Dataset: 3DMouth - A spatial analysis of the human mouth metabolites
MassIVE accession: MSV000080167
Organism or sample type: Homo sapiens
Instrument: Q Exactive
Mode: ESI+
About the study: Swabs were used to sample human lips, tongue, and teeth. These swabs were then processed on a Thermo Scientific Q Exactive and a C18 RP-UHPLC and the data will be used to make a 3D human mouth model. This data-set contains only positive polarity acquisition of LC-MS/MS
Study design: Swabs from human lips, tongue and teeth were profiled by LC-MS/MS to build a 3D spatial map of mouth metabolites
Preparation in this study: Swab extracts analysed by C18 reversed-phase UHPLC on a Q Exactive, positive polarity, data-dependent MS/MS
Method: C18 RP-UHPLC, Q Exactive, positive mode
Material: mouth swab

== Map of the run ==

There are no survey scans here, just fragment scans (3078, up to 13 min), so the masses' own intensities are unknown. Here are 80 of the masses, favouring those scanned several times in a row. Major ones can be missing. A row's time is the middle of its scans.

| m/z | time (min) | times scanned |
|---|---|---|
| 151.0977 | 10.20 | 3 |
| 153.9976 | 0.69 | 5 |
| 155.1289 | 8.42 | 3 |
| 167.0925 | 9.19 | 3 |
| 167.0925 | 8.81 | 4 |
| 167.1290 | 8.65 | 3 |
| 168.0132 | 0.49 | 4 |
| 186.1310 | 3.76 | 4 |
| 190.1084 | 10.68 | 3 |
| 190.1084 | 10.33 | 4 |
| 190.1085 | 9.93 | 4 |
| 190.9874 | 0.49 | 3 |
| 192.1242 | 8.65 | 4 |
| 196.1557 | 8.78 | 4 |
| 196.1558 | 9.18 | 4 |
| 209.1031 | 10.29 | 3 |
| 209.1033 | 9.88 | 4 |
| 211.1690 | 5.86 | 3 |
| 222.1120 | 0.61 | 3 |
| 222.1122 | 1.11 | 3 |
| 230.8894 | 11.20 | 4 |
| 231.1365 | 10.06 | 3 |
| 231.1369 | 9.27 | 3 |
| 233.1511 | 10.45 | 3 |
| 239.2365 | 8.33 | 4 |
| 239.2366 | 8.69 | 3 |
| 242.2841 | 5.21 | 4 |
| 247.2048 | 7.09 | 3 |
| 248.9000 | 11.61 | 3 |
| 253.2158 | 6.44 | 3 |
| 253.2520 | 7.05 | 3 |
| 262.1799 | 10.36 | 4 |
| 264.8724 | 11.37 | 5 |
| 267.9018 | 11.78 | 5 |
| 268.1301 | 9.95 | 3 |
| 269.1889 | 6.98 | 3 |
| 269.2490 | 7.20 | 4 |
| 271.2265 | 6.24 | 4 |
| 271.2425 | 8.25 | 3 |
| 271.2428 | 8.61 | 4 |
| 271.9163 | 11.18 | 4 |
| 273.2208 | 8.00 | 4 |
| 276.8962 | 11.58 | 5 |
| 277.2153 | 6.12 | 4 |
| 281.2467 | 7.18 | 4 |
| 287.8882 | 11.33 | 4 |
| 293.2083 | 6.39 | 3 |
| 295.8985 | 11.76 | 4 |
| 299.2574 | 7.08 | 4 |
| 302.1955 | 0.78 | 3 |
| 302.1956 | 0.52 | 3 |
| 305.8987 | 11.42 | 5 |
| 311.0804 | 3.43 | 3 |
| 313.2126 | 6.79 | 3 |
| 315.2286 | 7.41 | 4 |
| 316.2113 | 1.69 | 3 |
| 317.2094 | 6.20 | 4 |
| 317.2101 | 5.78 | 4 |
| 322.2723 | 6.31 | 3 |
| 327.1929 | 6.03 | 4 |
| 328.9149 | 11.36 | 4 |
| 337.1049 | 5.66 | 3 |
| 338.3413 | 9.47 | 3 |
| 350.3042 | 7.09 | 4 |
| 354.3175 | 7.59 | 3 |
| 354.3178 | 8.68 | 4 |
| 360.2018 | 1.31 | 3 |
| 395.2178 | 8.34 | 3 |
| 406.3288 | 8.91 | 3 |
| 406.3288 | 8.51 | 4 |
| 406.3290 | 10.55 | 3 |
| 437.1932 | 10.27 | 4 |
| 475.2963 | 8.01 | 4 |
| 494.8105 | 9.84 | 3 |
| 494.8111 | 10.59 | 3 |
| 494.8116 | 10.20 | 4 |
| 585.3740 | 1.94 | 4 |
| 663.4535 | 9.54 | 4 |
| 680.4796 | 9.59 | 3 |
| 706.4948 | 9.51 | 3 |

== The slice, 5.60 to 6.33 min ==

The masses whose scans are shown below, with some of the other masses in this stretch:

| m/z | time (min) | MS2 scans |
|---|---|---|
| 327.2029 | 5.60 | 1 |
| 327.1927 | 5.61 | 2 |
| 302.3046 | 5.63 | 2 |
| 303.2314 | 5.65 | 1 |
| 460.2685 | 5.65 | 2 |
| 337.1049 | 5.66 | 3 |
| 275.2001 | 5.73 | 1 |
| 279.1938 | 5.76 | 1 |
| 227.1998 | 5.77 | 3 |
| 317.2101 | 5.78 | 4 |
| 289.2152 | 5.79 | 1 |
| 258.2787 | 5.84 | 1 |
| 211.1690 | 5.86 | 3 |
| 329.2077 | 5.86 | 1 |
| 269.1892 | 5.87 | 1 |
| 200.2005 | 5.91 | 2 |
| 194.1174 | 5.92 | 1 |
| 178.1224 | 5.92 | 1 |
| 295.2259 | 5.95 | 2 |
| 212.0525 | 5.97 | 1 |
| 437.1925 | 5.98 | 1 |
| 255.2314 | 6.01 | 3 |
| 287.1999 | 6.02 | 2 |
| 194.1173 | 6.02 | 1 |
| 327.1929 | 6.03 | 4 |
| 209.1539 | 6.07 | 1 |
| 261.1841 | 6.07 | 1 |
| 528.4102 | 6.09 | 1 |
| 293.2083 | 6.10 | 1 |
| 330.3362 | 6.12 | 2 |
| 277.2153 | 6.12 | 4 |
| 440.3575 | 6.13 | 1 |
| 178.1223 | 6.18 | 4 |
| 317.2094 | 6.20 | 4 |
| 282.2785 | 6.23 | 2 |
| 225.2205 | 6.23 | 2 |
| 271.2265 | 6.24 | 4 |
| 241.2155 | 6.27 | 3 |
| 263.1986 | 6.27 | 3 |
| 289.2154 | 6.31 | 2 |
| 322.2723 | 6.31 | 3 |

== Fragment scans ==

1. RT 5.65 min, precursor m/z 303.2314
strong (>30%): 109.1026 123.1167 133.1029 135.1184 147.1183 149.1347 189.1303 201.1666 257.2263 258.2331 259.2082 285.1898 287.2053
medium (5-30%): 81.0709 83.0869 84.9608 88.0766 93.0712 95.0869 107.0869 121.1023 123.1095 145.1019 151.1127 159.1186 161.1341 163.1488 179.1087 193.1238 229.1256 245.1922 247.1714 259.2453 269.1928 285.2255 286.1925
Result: Composition C20H31O2+; not identified further.

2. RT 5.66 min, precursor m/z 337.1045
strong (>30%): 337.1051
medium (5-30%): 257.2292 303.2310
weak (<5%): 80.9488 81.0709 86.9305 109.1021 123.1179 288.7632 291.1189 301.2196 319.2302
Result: Composition C18H18NaO5+; not identified further. Another ion of the same compound would help confirm this.

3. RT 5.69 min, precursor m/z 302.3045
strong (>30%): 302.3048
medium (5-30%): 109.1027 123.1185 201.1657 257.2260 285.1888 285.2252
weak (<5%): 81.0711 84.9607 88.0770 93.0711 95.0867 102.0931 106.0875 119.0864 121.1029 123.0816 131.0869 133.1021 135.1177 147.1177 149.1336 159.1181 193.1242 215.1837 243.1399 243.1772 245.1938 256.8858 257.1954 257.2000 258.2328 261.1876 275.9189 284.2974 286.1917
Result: Ion formula probably C18H40NO2+.

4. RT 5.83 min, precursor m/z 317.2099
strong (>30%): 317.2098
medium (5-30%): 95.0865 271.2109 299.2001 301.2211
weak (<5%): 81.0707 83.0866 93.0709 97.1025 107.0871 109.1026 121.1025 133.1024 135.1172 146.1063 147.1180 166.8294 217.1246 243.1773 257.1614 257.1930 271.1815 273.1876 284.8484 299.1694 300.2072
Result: Composition C18H30NaO3+; not identified further. Another ion of the same compound would help confirm this. Estimated probability 0.95.
Assigned peaks: 317.2098: C18H30NaO3+ precursor | 300.2072: C18H29NaO2+• | 299.2001: C18H28NaO2+ (loss of H2O) | 147.1180: C11H15+ (loss of C7H15NaO3) | 135.1172: C10H15+ (loss of C8H15NaO3) | 133.1024: C10H13+ (loss of C8H17NaO3) | 121.1025: C9H13+ (loss of C9H17NaO3) | 109.1026: C8H13+ | 97.1025: C7H13+ | 95.0865: C7H11+ | 93.0709: C7H9+ | 83.0866: C6H11+ | 81.0707: C6H9+

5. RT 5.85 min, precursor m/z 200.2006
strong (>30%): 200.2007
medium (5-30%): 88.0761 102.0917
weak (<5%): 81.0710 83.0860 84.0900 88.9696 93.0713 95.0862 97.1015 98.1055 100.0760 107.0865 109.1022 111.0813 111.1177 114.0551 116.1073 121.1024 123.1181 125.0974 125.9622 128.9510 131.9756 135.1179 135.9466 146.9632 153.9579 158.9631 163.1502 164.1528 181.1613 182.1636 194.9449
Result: Ion C12H26NO+, likely [M+H]+ of C12H25NO; structure open. Estimated probability 0.96.
Assigned peaks: 200.2007: C12H26NO+ precursor | 123.1181: C9H15+ | 116.1073: C6H14NO+ (loss of C6H12) | 111.1177: C8H15+ (loss of C4H11NO) | 109.1022: C8H13+ | 107.0865: C8H11+ | 102.0917: C5H12NO+ (loss of C7H14) | 100.0760: C5H10NO+ (loss of C7H16) | 97.1015: C7H13+ (loss of C5H13NO) | 95.0862: C7H11+ | 88.0761: C4H10NO+ (loss of C8H16) | 83.0860: C6H11+ (loss of C6H15NO) | 81.0710: C6H9+

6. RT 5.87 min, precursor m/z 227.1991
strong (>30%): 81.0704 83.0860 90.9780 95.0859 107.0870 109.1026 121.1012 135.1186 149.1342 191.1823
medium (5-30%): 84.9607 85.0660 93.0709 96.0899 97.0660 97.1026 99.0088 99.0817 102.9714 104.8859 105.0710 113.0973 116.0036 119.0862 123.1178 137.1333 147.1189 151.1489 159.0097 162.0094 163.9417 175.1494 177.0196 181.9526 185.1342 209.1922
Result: Formula candidates: C14H27O2+ 0.66. If C14H27O2+: peaks explained: 175.1494 C13H19+, 151.1489 C11H19+, 137.1333 C10H17+, 123.1178 C9H15+, 121.1012 C9H13+, 119.0862 C9H11+, 113.0973 C7H13O+, 109.1026 C8H13+, 105.0710 C8H9+, 99.0817 C6H11O+, 97.1026 C7H13+, 97.0660 C6H9O+, 95.0859 C7H11+, 93.0709 C7H9+, 85.0660 C5H9O+, 83.0860 C6H11+, 81.0704 C6H9+.

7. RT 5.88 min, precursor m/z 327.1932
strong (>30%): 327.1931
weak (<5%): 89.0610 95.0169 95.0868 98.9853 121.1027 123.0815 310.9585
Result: Composition C19H28NaO3+; not identified further. Another ion of the same compound would help confirm this. Estimated probability 0.93.
Assigned peaks: 327.1931: C19H28NaO3+ precursor | 123.0815: C8H11O+ | 121.1027: C9H13+ | 95.0868: C7H11+

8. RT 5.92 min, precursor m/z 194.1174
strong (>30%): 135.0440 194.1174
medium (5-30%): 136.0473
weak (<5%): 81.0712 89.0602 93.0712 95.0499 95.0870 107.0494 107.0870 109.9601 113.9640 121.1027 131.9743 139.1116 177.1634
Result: Composition C11H16NO2+; not identified further. Estimated probability 1.00.
Possible structures for C11H16NO2 [M]+ (probability): (4-carboxyphenyl)methyl-trimethylazanium, C[N+](C)(C)Cc1ccc(C(=O)O)cc1, p=0.09 | C[N+](C)(C)CC(=O)c1ccc(O)cc1 (in silico), p=0.05 | other, p=0.86
Assigned peaks: 194.1174: C11H16NO2+ precursor | 139.1116: C9H15O+ (loss of C2HNO) | 135.0440: C8H7O2+ (loss of C3H9N) | 107.0494: C7H7O+ (loss of C4H9NO)

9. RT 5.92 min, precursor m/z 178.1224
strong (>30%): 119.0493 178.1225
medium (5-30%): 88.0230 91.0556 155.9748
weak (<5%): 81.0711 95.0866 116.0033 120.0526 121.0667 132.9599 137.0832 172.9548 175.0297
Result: Composition C11H16NO+; not identified further. Estimated probability 1.00.
Assigned peaks: 178.1225: C11H16NO+ precursor | 119.0493: C8H7O+ (loss of C3H9N)

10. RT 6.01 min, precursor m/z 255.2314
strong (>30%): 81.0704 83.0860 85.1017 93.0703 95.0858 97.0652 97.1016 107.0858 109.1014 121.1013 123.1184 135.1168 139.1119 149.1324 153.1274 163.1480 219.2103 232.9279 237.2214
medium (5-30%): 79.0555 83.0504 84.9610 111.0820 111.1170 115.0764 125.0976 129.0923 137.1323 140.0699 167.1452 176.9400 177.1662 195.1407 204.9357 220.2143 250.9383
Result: Composition C16H31O2+; not identified further. Estimated probability 1.00.
Assigned peaks: 237.2214: C16H29O+ (loss of H2O) | 153.1274: C10H17O+ (loss of C6H14O) | 139.1119: C9H15O+ (loss of C7H16O) | 137.1323: C10H17+ (loss of C6H14O2) | 135.1168: C10H15+ | 129.0923: C7H13O2+ (loss of C9H18) | 125.0976: C8H13O+ (loss of C8H18O) | 121.1013: C9H13+ | 115.0764: C6H11O2+ (loss of C10H20) | 111.1170: C8H15+ (loss of C8H16O2) | 109.1014: C8H13+ (loss of C8H18O2) | 107.0858: C8H11+ | 97.1016: C7H13+ (loss of C9H18O2) | 97.0652: C6H9O+ (loss of C10H22O) | 95.0858: C7H11+ (loss of C9H20O2) | 93.0703: C7H9+ | 85.1017: C6H13+ (loss of C10H18O2) | 83.0860: C6H11+ (loss of C10H20O2) | 83.0504: C5H7O+ (loss of C11H24O) | 81.0704: C6H9+ (loss of C10H22O2) | 79.0555: C6H7+

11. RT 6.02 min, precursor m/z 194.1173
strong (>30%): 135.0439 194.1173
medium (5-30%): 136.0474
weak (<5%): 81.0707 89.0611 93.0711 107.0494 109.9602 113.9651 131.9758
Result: Composition C11H16NO2+; not identified further. Estimated probability 0.99.
Assigned peaks: 194.1173: C11H16NO2+ precursor | 135.0439: C8H7O2+ (loss of C3H9N) | 107.0494: C7H7O+ (loss of C4H9NO)

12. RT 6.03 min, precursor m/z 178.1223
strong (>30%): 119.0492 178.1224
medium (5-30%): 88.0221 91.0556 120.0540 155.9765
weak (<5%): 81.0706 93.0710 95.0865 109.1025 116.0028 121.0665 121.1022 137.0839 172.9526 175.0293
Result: Composition C11H16NO+; not identified further. Estimated probability 1.00.
Assigned peaks: 178.1224: C11H16NO+ precursor | 119.0492: C8H7O+ (loss of C3H9N) | 91.0556: C7H7+ (loss of C4H9NO)

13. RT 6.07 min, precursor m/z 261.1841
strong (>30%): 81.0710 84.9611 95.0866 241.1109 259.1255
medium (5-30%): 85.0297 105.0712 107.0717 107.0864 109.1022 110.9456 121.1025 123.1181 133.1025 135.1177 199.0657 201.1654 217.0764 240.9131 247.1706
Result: Mass differences fit C2H4O2 to 201.1654. Low-mass fragments fit 135.1177 C10H15+, 123.1181 C9H15+, 121.1025 C9H13+, 109.1022 C8H13+, 107.0864 C8H11+, 95.0866 C7H11+, 85.0297 C4H5O2+, 81.0710 C6H9+.

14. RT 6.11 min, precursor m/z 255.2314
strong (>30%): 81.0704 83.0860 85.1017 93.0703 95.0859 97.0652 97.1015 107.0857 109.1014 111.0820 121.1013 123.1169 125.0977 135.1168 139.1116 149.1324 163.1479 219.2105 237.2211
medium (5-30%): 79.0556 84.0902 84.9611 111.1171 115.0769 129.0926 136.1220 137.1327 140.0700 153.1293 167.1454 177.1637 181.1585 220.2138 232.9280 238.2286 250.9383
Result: Composition C16H31O2+; not identified further. Estimated probability 1.00.
Assigned peaks: 237.2211: C16H29O+ (loss of H2O) | 181.1585: C12H21O+ (loss of C4H10O) | 177.1637: C13H21+ | 139.1116: C9H15O+ (loss of C7H16O) | 137.1327: C10H17+ (loss of C6H14O2) | 135.1168: C10H15+ | 123.1169: C9H15+ (loss of C7H16O2) | 121.1013: C9H13+ | 111.1171: C8H15+ (loss of C8H16O2) | 109.1014: C8H13+ (loss of C8H18O2) | 107.0857: C8H11+ | 97.1015: C7H13+ (loss of C9H18O2) | 97.0652: C6H9O+ (loss of C10H22O) | 95.0859: C7H11+ (loss of C9H20O2) | 93.0703: C7H9+ | 85.1017: C6H13+ (loss of C10H18O2) | 83.0860: C6H11+ (loss of C10H20O2) | 81.0704: C6H9+ (loss of C10H22O2) | 79.0556: C6H7+

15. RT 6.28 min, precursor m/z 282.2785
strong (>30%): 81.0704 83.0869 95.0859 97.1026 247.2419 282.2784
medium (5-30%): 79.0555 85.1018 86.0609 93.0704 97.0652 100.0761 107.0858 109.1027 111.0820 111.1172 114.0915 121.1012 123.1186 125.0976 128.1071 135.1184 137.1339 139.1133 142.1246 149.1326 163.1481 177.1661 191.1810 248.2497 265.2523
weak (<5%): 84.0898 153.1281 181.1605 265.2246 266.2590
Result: Mass differences fit H2O + NH3 to 247.2419. Low-mass fragments fit 153.1281 C10H17O+, 111.1172 C8H15+, 95.0859 C7H11+, 86.0609 C4H8NO+, 85.1018 C6H13+, 81.0704 C6H9+.

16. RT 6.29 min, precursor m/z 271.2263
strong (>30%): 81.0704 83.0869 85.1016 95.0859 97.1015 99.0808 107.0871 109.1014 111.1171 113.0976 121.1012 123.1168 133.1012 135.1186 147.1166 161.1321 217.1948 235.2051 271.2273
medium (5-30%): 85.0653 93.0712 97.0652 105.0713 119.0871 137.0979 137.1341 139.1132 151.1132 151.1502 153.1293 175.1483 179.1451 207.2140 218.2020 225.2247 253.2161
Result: Ion C16H31O3+, likely [M+H]+ of C16H30O3; structure open. Estimated probability 0.92.
Assigned peaks: 271.2273: C16H31O3+ precursor | 253.2161: C16H29O2+ (loss of H2O) | 175.1483: C13H19+ | 147.1166: C11H15+ | 139.1132: C9H15O+ (loss of C7H16O2) | 133.1012: C10H13+ | 123.1168: C9H15+ (loss of C7H16O3) | 121.1012: C9H13+ | 113.0976: C7H13O+ (loss of C9H18O2) | 111.1171: C8H15+ (loss of C8H16O3) | 109.1014: C8H13+ (loss of C8H18O3) | 105.0713: C8H9+ | 99.0808: C6H11O+ (loss of C10H20O2) | 97.1015: C7H13+ (loss of C9H18O3) | 97.0652: C6H9O+ (loss of C10H22O2) | 95.0859: C7H11+ (loss of C9H20O3) | 93.0712: C7H9+ | 85.1016: C6H13+ (loss of C10H18O3) | 85.0653: C5H9O+ (loss of C11H22O2) | 83.0869: C6H11+ (loss of C10H20O3) | 81.0704: C6H9+ (loss of C10H22O3)

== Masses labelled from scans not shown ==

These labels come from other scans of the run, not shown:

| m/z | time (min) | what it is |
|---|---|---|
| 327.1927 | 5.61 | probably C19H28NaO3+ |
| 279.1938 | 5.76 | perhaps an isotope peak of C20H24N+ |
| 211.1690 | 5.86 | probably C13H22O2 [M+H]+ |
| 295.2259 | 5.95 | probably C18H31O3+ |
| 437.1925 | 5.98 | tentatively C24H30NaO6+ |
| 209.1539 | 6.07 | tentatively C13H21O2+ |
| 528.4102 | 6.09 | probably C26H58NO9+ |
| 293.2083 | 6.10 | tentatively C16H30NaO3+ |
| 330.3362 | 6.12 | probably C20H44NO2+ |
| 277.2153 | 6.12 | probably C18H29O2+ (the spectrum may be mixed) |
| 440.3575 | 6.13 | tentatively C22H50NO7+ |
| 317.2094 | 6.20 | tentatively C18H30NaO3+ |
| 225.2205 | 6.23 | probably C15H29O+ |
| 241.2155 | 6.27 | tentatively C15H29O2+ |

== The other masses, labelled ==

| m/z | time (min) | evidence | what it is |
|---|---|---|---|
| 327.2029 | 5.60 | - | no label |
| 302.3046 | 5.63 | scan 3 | tentatively C18H40NO2+ |
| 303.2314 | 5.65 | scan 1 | probably C20H31O2+ |
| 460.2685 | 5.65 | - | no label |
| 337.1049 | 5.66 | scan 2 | probably C18H18NaO5+ |
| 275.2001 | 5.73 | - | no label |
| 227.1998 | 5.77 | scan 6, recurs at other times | no label (perhaps background, or a peak's tail) |
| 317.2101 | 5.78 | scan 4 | probably C18H30NaO3+ |
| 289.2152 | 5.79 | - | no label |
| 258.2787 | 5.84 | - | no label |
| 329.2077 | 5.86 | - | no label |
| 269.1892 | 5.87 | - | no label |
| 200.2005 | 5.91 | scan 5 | probably C12H25NO [M+H]+ |
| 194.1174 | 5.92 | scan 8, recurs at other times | C11H16NO2+ (perhaps background, or a peak's tail) |
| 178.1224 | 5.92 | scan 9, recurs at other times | C11H16NO+ (perhaps background, or a peak's tail) |
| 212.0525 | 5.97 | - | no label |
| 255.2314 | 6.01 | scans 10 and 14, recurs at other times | C16H31O2+ (perhaps background, or a peak's tail) |
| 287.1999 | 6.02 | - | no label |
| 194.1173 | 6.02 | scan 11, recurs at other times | C11H16NO2+ (perhaps background, or a peak's tail) |
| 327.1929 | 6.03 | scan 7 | probably C19H28NaO3+ |
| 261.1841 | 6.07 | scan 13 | no label |
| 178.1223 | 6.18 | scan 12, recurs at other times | C11H16NO+ (perhaps background, or a peak's tail) |
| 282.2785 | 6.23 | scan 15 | no label |
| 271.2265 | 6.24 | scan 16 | probably C16H30O3 [M+H]+ |
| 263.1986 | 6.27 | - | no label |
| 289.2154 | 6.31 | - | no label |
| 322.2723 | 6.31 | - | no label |